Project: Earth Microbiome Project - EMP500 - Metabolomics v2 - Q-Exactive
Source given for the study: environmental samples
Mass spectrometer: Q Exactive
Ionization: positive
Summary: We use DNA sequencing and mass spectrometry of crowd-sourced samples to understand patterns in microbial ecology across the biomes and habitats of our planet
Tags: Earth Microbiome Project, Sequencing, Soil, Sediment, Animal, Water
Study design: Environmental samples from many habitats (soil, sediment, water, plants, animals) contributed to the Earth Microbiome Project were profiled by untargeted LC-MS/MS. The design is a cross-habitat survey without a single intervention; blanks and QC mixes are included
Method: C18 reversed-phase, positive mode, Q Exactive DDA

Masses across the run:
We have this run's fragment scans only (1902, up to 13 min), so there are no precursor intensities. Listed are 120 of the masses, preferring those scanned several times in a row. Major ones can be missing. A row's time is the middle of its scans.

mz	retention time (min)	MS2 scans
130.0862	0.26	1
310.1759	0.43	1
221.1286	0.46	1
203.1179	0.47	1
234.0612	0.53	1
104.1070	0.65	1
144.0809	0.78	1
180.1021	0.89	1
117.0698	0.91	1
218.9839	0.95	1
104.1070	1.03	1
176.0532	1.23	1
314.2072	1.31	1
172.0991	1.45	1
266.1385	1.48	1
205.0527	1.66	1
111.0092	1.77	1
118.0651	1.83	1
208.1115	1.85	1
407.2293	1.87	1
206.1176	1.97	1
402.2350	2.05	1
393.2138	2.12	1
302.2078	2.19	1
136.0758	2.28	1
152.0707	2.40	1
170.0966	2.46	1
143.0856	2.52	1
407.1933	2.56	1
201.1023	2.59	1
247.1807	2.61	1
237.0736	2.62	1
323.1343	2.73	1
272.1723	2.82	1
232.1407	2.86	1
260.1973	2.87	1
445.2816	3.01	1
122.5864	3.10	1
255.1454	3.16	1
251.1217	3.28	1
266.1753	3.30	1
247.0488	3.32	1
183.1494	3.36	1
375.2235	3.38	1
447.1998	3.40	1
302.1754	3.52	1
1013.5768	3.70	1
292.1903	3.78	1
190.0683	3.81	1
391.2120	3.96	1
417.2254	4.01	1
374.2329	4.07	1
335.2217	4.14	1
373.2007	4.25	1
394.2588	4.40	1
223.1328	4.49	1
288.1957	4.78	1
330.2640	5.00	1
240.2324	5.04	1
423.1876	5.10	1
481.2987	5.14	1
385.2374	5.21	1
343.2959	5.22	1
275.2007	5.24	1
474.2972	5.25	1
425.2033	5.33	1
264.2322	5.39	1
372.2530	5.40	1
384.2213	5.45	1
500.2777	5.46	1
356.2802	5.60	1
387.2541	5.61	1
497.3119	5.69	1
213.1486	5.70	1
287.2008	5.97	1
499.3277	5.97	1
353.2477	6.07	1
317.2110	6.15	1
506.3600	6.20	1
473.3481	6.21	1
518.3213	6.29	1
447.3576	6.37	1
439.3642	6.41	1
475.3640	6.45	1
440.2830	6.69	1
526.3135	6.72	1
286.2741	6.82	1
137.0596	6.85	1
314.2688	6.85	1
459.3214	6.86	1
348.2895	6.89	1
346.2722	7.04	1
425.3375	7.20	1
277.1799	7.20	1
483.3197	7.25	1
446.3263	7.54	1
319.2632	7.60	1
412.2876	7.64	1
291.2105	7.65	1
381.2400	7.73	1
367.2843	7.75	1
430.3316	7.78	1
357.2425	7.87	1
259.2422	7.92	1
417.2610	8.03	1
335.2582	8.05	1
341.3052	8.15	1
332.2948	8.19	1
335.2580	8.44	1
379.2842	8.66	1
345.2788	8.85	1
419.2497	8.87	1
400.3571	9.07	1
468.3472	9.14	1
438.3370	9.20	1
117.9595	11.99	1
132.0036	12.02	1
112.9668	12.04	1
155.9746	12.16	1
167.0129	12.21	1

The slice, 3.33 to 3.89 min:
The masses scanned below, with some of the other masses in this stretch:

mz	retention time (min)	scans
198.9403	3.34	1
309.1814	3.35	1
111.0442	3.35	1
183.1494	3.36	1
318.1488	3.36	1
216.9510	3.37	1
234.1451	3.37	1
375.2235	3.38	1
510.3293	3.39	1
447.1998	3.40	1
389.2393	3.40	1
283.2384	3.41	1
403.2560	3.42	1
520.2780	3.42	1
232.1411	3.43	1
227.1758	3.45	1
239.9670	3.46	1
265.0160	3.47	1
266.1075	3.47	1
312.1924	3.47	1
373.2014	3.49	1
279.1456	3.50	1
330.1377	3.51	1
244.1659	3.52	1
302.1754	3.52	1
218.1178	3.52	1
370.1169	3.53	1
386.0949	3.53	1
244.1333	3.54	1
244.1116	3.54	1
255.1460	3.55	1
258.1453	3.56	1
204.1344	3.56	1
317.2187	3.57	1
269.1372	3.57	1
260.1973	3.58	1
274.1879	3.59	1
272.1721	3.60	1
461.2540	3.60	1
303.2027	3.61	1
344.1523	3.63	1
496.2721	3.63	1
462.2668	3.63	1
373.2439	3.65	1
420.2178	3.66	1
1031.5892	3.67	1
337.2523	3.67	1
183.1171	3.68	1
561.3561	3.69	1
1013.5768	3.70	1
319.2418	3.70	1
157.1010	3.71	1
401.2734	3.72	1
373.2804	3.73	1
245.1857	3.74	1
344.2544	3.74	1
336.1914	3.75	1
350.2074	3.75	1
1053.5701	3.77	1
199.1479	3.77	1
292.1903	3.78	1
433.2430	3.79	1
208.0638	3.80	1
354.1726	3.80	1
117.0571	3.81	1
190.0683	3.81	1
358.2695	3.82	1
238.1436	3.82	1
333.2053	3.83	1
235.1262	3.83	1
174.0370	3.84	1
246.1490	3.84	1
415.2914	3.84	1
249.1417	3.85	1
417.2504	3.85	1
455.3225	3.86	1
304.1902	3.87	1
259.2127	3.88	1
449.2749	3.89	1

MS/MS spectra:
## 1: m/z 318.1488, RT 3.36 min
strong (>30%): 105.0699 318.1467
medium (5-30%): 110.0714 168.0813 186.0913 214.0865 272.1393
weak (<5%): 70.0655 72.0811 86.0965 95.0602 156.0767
Ion formula C21H20NO2+; adduct and structure open.
Peak assignments:
- 70.0655 C4H8N+
- 86.0965 C5H12N+
- 105.0699 C8H9+
- 168.0813 C12H10N+
- 186.0913 C12H12NO+
- 214.0865 C13H12NO2+
- 318.1467 precursor

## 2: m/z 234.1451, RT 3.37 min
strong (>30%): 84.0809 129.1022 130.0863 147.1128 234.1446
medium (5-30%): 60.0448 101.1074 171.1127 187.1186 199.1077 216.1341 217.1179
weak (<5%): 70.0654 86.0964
C9H20N3O4+; most likely C9H19N3O4 as [M+H]+. No structure assigned. Likely class: Carboxylic acids and derivatives.
Chance of each structure for C9H19N3O4 [M+H]+:
- Seryl-lysine, NCCCCC(NC(=O)C(N)CO)C(=O)O 0.60
- other 0.40
Peak assignments:
- 60.0448 C2H6NO+
- 70.0654 C4H8N+
- 84.0809 C5H10N+
- 86.0964 C5H12N+
- 101.1074 C5H13N2+
- 129.1022 C6H13N2O+
- 130.0863 C6H12NO2+
- 147.1128 C6H15N2O2+ (C3H5NO2 lost)
- 171.1127 C8H15N2O2+ (CH5NO2 lost)
- 199.1077 C9H15N2O3+ (H2O + NH3 lost)
- 216.1341 C9H18N3O3+ (H2O lost)
- 217.1179 C9H17N2O4+ (NH3 lost)
- 234.1446 precursor

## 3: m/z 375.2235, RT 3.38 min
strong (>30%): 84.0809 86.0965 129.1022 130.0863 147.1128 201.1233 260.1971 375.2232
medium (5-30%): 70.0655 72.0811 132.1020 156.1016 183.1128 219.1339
C16H31N4O6+; most likely C16H30N4O6 as [M+H]+. No structure assigned.
Chance of each structure for C16H30N4O6 [M+H]+:
- aspartylleucyllysine, CC(C)CC(NC(=O)C(N)CC(=O)O)C(=O)NC(CCCCN)C(=O)O 0.27
- aspartylisoleucyllysine, CCC(C)C(NC(=O)C(N)CC(=O)O)C(=O)NC(CCCCN)C(=O)O 0.06
- leucylaspartyllysine, CC(C)CC(N)C(=O)NC(CC(=O)O)C(=O)NC(CCCCN)C(=O)O 0.04
- other 0.63
Peak assignments:
- 70.0655 C4H8N+
- 72.0811 C4H10N+
- 84.0809 C5H10N+
- 86.0965 C5H12N+
- 129.1022 C6H13N2O+
- 130.0863 C6H12NO2+
- 132.1020 C6H14NO2+
- 147.1128 C6H15N2O2+
- 156.1016 C8H14NO2+
- 183.1128 C9H15N2O2+
- 201.1233 C9H17N2O3+
- 219.1339 C9H19N2O4+
- 260.1971 C12H26N3O3+
- 375.2232 precursor

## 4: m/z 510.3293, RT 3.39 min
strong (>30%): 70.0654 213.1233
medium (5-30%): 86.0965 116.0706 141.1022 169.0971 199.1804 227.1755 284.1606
C25H44N5O6+; most likely C25H43N5O6 as [M+H]+. No structure assigned. Likely class: Polypeptides.
Peak assignments:
- 70.0654 C4H8N+
- 86.0965 C5H12N+
- 116.0706 C5H10NO2+
- 141.1022 C7H13N2O+
- 169.0971 C8H13N2O2+
- 199.1804 C11H23N2O+
- 213.1233 C10H17N2O3+
- 227.1755 C12H23N2O2+
- 284.1606 C13H22N3O4+

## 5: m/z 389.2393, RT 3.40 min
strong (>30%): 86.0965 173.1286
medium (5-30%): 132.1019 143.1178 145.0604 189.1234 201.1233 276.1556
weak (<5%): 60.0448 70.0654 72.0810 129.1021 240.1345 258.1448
C17H33N4O6+; most likely C17H32N4O6 as [M+H]+. No structure assigned. Likely class: Polypeptides.
Peak assignments:
- 60.0448 C2H6NO+
- 70.0654 C4H8N+
- 72.0810 C4H10N+
- 86.0965 C5H12N+
- 129.1021 C6H13N2O+
- 132.1019 C6H14NO2+
- 143.1178 C7H15N2O+
- 145.0604 C5H9N2O3+
- 173.1286 C8H17N2O2+
- 189.1234 C8H17N2O3+
- 201.1233 C9H17N2O3+
- 240.1345 C11H18N3O3+
- 258.1448 C11H20N3O4+
- 276.1556 C11H22N3O5+

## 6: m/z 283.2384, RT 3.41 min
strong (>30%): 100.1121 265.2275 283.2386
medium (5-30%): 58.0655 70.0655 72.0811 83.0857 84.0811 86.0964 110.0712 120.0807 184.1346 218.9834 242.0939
Mass differences fit H2O to 265.2275. Tentative formulas, best first: C16H31N2O2+, score 0.88. Assuming C16H31N2O2+: assigned ions: 265.2275 C16H29N2O+, 120.0807 C8H10N+, 100.1121 C6H14N+, 86.0964 C5H12N+, 84.0811 C5H10N+, 83.0857 C6H11+, 72.0811 C4H10N+, 70.0655 C4H8N+, 58.0655 C3H8N+. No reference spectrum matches.

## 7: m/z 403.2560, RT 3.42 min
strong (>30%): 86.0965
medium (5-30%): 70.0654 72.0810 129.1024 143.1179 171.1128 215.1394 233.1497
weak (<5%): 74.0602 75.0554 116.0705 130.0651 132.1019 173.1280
C18H35N4O6+; most likely C18H34N4O6 as [M+H]+. No structure assigned. Likely class: Polypeptides.
Peak assignments:
- 70.0654 C4H8N+
- 72.0810 C4H10N+
- 74.0602 C3H8NO+
- 86.0965 C5H12N+
- 129.1024 C6H13N2O+
- 130.0651 C9H8N+
- 132.1019 C6H14NO2+
- 143.1179 C7H15N2O+
- 171.1128 C8H15N2O2+
- 215.1394 C10H19N2O3+
- 233.1497 C10H21N2O4+

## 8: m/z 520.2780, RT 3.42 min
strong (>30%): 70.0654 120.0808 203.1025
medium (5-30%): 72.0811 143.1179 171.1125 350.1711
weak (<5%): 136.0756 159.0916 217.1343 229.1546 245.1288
C25H38N5O7+; most likely C25H37N5O7 as [M+H]+. No structure assigned.
Chance of each structure for C25H37N5O7 [M+H]+:
- CC(N)C(=O)NC(C(=O)NC(Cc1ccccc1)C(=O)N1CCCC1C(=O)NC(CO)C(=O)O)C(C)C (in silico) 0.14
- other 0.86
Peak assignments:
- 70.0654 C4H8N+
- 72.0811 C4H10N+
- 120.0808 C8H10N+
- 143.1179 C7H15N2O+
- 171.1125 C8H15N2O2+
- 203.1025 C8H15N2O4+
- 245.1288 C14H17N2O2+
- 350.1711 C17H24N3O5+

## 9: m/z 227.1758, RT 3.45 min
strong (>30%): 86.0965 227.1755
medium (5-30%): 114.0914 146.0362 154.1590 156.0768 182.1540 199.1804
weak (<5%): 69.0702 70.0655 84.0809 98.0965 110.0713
Ion formula C12H23N2O2+; adduct and structure open. Likely class: Carboxylic acids and derivatives.
Peak assignments:
- 86.0965 C5H12N+
- 114.0914 C6H12NO+
- 154.1590 C10H20N+ (C2H3NO2 lost)
- 182.1540 C11H20NO+ (CH3NO lost)
- 199.1804 C11H23N2O+ (CO lost)
- 227.1755 precursor

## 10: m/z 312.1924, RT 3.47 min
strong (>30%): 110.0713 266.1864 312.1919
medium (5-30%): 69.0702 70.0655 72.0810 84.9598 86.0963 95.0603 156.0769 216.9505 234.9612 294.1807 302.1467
C15H26N3O4+; most likely C15H25N3O4 as [M+H]+. No structure assigned. Likely class: Carboxylic acids and derivatives.
Chance of each structure for C15H25N3O4 [M+H]+:
- O=C(CCCCCCCCO)NC(Cc1cnc[nH]1)C(=O)O (in silico) 0.10
- CCCCCCCC(O)C(=O)NC(Cc1cnc[nH]1)C(=O)O (in silico) 0.07
- CCCCCC1OC(O)CC1n1cnc(CC(N)C(=O)O)c1 0.04
- other 0.79
Peak assignments:
- 69.0702 C5H9+
- 70.0655 C4H8N+
- 72.0810 C4H10N+
- 86.0963 C5H12N+
- 95.0603 C5H7N2+
- 110.0713 C5H8N3+
- 156.0769 C6H10N3O2+
- 266.1864 C14H24N3O2+ (CH2O2 lost)
- 294.1807 C15H24N3O3+ (H2O lost)
- 312.1919 precursor

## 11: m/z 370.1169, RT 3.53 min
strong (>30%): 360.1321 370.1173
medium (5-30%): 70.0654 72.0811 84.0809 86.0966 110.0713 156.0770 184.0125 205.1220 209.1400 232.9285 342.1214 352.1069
Mass differences fit H2O to 352.1069, CO to 342.1214. Low-mass fragments fit 156.0770 C6H10N3O2+, 110.0713 C5H8N3+, 86.0966 C5H12N+, 84.0809 C5H10N+, 72.0811 C4H10N+, 70.0654 C4H8N+. No formula scored well. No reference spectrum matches.

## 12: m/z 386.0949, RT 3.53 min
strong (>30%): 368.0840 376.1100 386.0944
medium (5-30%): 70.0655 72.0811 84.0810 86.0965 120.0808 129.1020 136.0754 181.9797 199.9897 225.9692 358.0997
Mass differences fit H2O to 368.0840, CO to 358.0997. Low-mass fragments fit 136.0754 C8H10NO+, 129.1020 C6H13N2O+, 120.0808 C8H10N+, 86.0965 C5H12N+, 84.0810 C5H10N+, 72.0811 C4H10N+, 70.0655 C4H8N+. No formula scored well. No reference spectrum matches.

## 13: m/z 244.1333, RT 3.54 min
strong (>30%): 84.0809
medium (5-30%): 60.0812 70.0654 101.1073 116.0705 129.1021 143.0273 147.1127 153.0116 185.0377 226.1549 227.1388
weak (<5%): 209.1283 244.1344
Ion formula C15H18NO2+; adduct and structure open.
Peak assignments:
- 60.0812 C3H10N+
- 70.0654 C4H8N+
- 84.0809 C5H10N+
- 116.0705 C5H10NO2+
- 244.1344 precursor

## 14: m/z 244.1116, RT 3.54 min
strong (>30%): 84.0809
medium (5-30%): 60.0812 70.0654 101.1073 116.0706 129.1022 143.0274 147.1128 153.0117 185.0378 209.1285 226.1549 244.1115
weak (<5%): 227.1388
Tentative formulas, best first: C10H18N3O2S+, score 0.81; C18H14N+, score 0.19. Assuming C10H18N3O2S+: fragments: 185.0378 C7H9N2O2S+, 147.1128 C6H15N2O2+, 143.0274 C5H7N2OS+, 129.1022 C6H13N2O+, 116.0706 C5H10NO2+, 101.1073 C5H13N2+, 84.0809 C5H10N+, 70.0654 C4H8N+, 60.0812 C3H10N+. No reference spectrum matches.

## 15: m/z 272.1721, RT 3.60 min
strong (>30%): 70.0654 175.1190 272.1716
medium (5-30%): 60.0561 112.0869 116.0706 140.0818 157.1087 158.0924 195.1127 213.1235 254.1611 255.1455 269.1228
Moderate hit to Prolylarginine, N=C(N)NCCCC(NC(=O)C1CCCN1)C(=O)O; C11H21N5O3 as [M+H]+. The formula is firmer than the structure.
Peak assignments:
- 70.0654 C4H8N+
- 112.0869 C5H10N3+
- 116.0706 C5H10NO2+
- 140.0818 C6H10N3O+
- 157.1087 C6H13N4O+
- 158.0924 C6H12N3O2+
- 175.1190 C6H15N4O2+ (C5H7NO lost)
- 195.1127 C10H15N2O2+ (CH7N3O lost)
- 213.1235 C10H17N2O3+ (CH5N3 lost)
- 254.1611 C11H20N5O2+ (H2O lost)
- 255.1455 C11H19N4O3+ (NH3 lost)
- 272.1716 precursor

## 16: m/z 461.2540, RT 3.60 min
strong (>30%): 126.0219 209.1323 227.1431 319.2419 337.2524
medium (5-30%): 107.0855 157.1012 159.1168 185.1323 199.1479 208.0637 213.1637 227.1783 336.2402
Low-mass fragments fit 159.1168 C12H15+, 157.1012 C12H13+, 107.0855 C8H11+. No formula scored well. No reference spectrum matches.

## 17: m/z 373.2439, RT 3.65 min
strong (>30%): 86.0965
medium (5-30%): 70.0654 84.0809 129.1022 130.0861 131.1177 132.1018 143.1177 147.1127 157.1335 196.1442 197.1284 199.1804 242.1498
[M+H]+ of C17H32N4O5; a weak lead is Gln-Leu-Ile, CCC(C)C(NC(=O)C(CC(C)C)NC(=O)C(N)CCC(N)=O)C(=O)O or something close to it.
Peak assignments:
- 70.0654 C4H8N+
- 84.0809 C5H10N+
- 86.0965 C5H12N+
- 129.1022 C6H13N2O+
- 130.0861 C6H12NO2+
- 131.1177 C6H15N2O+
- 132.1018 C6H14NO2+
- 143.1177 C7H15N2O+
- 147.1127 C6H15N2O2+
- 157.1335 C8H17N2O+
- 196.1442 C10H18N3O+
- 197.1284 C10H17N2O2+
- 199.1804 C11H23N2O+
- 242.1498 C11H20N3O3+

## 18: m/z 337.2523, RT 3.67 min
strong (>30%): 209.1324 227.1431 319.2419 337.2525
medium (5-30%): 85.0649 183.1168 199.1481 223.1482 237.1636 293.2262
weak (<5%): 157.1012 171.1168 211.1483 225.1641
Ion formula probably C24H33O+.
Peak assignments:
- 85.0649 C5H9O+
- 157.1012 C12H13+
- 171.1168 C13H15+
- 183.1168 C14H15+
- 199.1481 C15H19+
- 209.1324 C16H17+
- 211.1483 C16H19+
- 223.1482 C17H19+
- 227.1431 C16H19O+
- 237.1636 C18H21+
- 293.2262 C22H29+ (C2H4O lost)
- 319.2419 C24H31+ (H2O lost)
- 337.2525 precursor

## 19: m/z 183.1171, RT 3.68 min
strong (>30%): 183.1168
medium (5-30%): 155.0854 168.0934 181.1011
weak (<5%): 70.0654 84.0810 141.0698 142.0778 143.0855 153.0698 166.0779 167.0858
Ion formula C14H15+; adduct and structure open.
Peak assignments:
- 141.0698 C11H9+ (C3H6 lost)
- 142.0778 C11H10+•
- 143.0855 C11H11+ (C3H4 lost)
- 153.0698 C12H9+ (C2H6 lost)
- 155.0854 C12H11+ (C2H4 lost)
- 167.0858 C13H11+ (CH4 lost)
- 168.0934 C13H12+•
- 183.1168 precursor

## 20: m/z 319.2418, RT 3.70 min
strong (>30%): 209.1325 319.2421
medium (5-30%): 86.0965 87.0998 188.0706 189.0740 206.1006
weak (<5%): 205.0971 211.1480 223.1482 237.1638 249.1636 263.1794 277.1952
Mass differences fit C4H8 to 263.1794. Low-mass fragments fit 86.0965 C5H12N+. No formula scored well. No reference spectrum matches.

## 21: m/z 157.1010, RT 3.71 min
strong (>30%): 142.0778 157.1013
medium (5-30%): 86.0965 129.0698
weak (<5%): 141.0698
The ion is best explained as C12H13+.
Peak assignments:
- 129.0698 C10H9+ (C2H4 lost)
- 141.0698 C11H9+ (CH4 lost)
- 142.0778 C11H10+•
- 157.1013 precursor

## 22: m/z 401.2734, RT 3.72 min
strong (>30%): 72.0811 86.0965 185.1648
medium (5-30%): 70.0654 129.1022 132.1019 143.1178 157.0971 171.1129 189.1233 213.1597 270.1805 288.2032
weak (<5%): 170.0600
Low-mass fragments fit 171.1129 C8H15N2O2+, 157.0971 C7H13N2O2+, 143.1178 C7H15N2O+, 132.1019 C6H14NO2+, 129.1022 C6H13N2O+, 86.0965 C5H12N+, 72.0811 C4H10N+, 70.0654 C4H8N+. No formula scored well. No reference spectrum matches.

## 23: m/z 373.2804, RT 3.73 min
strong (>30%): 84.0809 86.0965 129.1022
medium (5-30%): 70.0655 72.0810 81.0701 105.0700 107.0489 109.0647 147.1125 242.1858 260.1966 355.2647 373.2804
[M+H]+ of C18H36N4O4; a weak lead is Lys-Ile-Leu, CCC(C)C(NC(=O)C(N)CCCCN)C(=O)NC(CC(C)C)C(=O)O or something close to it.
Peak assignments:
- 70.0655 C4H8N+
- 72.0810 C4H10N+
- 81.0701 C6H9+
- 84.0809 C5H10N+
- 86.0965 C5H12N+
- 105.0700 C8H9+
- 107.0489 C7H7O+
- 109.0647 C7H9O+
- 129.1022 C6H13N2O+
- 147.1125 C6H15N2O2+
- 242.1858 C12H24N3O2+
- 260.1966 C12H26N3O3+
- 373.2804 precursor

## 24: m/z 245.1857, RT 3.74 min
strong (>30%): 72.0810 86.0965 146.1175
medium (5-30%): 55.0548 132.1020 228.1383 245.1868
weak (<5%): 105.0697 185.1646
C12H25N2O3+; most likely C12H24N2O3 as [M+H]+. No structure assigned. Likely class: Carboxylic acids and derivatives.
Peak assignments:
- 55.0548 C4H7+
- 72.0810 C4H10N+
- 86.0965 C5H12N+
- 132.1020 C6H14NO2+
- 146.1175 C7H16NO2+ (C5H9NO lost)
- 245.1868 precursor

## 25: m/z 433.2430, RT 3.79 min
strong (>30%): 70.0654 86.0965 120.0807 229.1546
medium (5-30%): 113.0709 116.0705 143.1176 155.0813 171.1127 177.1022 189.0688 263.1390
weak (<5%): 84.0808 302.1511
Low-mass fragments fit 171.1127 C8H15N2O2+, 155.0813 C7H11N2O2+, 143.1176 C7H15N2O+, 120.0807 C8H10N+, 116.0705 C5H10NO2+, 113.0709 C5H9N2O+, 86.0965 C5H12N+, 70.0654 C4H8N+. No formula scored well. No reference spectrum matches.

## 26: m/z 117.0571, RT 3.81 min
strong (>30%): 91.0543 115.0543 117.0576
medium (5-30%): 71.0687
No formula scored well. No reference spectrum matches.

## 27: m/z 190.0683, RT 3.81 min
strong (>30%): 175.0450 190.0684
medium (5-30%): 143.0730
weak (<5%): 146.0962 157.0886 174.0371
Ion formula C11H12NS+; adduct and structure open.
Peak assignments:
- 143.0730 C10H9N+•
- 175.0450 C10H9NS+•
- 190.0684 precursor

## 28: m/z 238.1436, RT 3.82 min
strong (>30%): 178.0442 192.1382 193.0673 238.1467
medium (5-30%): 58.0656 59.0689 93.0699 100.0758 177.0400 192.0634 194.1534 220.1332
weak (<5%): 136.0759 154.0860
Mass differences fit H2O to 220.1332, CH2O2 to 192.1382. Low-mass fragments fit 100.0758 C5H10NO+, 93.0699 C7H9+, 58.0656 C3H8N+. No formula scored well. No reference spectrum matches.

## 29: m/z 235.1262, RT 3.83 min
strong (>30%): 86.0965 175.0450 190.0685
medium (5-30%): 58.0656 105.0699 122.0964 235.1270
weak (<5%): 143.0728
C13H19N2S+; most likely C13H18N2S as [M+H]+. No structure assigned. Likely class: Indoles and derivatives.
Chance of each structure for C13H18N2S [M+H]+:
- 5-MeS-DMT, CSc1ccc2[nH]cc(CCN(C)C)c2c1 0.26
- CSc1[nH]c2ccccc2c1CCN(C)C (in silico) 0.07
- N,N-dimethyl-2-(4-methylsulfanyl-1H-indol-3-yl)ethanamine, CSc1cccc2[nH]cc(CCN(C)C)c12 0.05
- other 0.62
Peak assignments:
- 58.0656 C3H8N+
- 86.0965 C5H12N+
- 105.0699 C8H9+
- 122.0964 C8H12N+
- 175.0450 C10H9NS+•
- 190.0685 C11H12NS+ (C2H7N lost)
- 235.1270 precursor

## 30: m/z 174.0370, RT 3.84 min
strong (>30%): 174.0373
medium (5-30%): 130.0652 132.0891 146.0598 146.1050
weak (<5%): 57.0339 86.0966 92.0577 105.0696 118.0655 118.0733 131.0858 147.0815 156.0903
Ion formula probably C10H8NS+. Another ion of the same compound would help confirm this.

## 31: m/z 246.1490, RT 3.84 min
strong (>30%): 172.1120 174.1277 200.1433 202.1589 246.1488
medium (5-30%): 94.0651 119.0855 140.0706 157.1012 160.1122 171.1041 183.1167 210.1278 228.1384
Ion formula C15H20NO2+; adduct and structure open.
Peak assignments:
- 94.0651 C6H8N+
- 119.0855 C9H11+
- 140.0706 C7H10NO2+
- 157.1012 C12H13+ (C3H7NO2 lost)
- 160.1122 C11H14N+ (C4H6O2 lost)
- 171.1041 C12H13N+•
- 172.1120 C12H14N+ (C3H6O2 lost)
- 174.1277 C12H16N+ (C3H4O2 lost)
- 183.1167 C14H15+ (CH5NO2 lost)
- 200.1433 C14H18N+ (CH2O2 lost)
- 202.1589 C14H20N+ (CO2 lost)
- 210.1278 C15H16N+ (2 H2O lost)
- 228.1384 C15H18NO+ (H2O lost)
- 246.1488 precursor

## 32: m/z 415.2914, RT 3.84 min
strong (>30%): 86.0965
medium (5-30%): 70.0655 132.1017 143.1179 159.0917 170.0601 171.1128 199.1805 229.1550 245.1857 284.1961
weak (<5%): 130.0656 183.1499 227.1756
C20H39N4O5+; most likely C20H38N4O5 as [M+H]+. No structure assigned.
Peak assignments:
- 70.0655 C4H8N+
- 86.0965 C5H12N+
- 130.0656 C9H8N+
- 132.1017 C6H14NO2+
- 143.1179 C7H15N2O+
- 159.0917 C10H11N2+
- 170.0601 C11H8NO+
- 171.1128 C8H15N2O2+
- 199.1805 C11H23N2O+
- 229.1550 C11H21N2O3+
- 245.1857 C12H25N2O3+
- 284.1961 C14H26N3O3+

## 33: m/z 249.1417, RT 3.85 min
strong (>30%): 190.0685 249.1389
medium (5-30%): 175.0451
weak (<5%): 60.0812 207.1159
Mass differences fit C3H9N to 190.0685. Tentative formulas, best first: C14H21N2S+, score 0.86. Top candidate: [M+H]+ of C14H20N2S. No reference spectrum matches.

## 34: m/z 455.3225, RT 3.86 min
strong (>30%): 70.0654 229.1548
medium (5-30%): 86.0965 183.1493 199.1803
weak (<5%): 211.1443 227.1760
Ion formula C23H43N4O5+; adduct and structure open. Likely class: Polypeptides.
Peak assignments:
- 70.0654 C4H8N+
- 86.0965 C5H12N+
- 183.1493 C10H19N2O+
- 199.1803 C11H23N2O+
- 211.1443 C11H19N2O2+
- 227.1760 C12H23N2O2+
- 229.1548 C11H21N2O3+

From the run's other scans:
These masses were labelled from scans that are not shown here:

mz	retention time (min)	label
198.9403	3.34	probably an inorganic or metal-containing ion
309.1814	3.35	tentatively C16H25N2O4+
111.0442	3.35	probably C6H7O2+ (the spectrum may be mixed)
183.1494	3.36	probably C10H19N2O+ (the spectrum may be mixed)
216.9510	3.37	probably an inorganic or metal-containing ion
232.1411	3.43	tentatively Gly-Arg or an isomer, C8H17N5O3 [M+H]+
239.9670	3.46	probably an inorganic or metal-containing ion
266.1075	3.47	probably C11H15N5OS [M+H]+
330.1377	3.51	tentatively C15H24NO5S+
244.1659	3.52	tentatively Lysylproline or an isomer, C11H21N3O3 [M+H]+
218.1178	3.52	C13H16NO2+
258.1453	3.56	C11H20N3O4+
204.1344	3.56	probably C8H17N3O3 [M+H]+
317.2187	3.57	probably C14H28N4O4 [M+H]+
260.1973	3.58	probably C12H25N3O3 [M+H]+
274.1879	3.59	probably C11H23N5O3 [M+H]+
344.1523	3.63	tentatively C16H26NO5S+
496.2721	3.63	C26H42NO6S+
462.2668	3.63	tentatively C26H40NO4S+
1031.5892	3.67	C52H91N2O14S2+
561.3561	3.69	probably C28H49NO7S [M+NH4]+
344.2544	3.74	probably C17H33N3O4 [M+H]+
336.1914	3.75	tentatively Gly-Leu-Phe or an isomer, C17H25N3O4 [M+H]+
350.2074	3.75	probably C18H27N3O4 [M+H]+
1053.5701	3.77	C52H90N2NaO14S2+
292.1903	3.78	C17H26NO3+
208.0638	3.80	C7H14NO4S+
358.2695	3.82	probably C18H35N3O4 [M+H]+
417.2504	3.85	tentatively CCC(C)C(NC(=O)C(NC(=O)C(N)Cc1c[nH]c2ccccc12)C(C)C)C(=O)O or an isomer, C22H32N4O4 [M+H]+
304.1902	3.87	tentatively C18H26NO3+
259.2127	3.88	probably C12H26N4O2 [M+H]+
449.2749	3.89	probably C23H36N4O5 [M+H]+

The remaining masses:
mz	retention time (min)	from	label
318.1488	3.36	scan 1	C21H20NO2+
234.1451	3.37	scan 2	probably C9H19N3O4 [M+H]+
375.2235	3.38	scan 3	probably C16H30N4O6 [M+H]+
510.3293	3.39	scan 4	probably C25H43N5O6 [M+H]+
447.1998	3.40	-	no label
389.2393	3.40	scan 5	probably C17H32N4O6 [M+H]+
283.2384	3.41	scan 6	no label
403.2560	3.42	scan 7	probably C18H34N4O6 [M+H]+
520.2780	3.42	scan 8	probably C25H37N5O7 [M+H]+
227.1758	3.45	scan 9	C12H23N2O2+
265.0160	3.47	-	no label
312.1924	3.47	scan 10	probably C15H25N3O4 [M+H]+
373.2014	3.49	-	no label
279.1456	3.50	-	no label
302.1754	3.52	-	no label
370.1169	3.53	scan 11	no label
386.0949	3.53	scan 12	no label
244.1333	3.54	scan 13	C15H18NO2+
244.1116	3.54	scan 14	no label
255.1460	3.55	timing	probably [M+H-NH3]+ of the molecule that gives 272.1721 (tentatively Prolylarginine or an isomer)
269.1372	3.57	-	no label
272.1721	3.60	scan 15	tentatively Prolylarginine or an isomer, C11H21N5O3 [M+H]+
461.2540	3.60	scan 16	no label
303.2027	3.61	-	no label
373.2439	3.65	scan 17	tentatively Gln-Leu-Ile or an isomer, C17H32N4O5 [M+H]+
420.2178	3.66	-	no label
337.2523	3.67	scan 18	tentatively C24H33O+
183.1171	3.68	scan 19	C14H15+
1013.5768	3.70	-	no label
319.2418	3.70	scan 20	no label
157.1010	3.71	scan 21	C12H13+
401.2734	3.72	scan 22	no label
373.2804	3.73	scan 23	tentatively Lys-Ile-Leu or an isomer, C18H36N4O4 [M+H]+
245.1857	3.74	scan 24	probably C12H24N2O3 [M+H]+
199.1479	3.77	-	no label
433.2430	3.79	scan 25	no label
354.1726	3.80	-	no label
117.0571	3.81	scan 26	no label
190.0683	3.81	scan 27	C11H12NS+
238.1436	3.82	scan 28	no label
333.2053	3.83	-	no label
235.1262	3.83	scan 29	probably C13H18N2S [M+H]+
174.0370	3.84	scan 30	tentatively C10H8NS+
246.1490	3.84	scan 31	C15H20NO2+
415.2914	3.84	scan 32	probably C20H38N4O5 [M+H]+
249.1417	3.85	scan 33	no label
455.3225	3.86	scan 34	C23H43N4O5+

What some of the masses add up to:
- At 3.60 min, 2 masses probably come from one molecule, tentatively Prolylarginine or an isomer (C11H21N5O3): 272.1721 [M+H]+ and 255.1460 [M+H-NH3]+.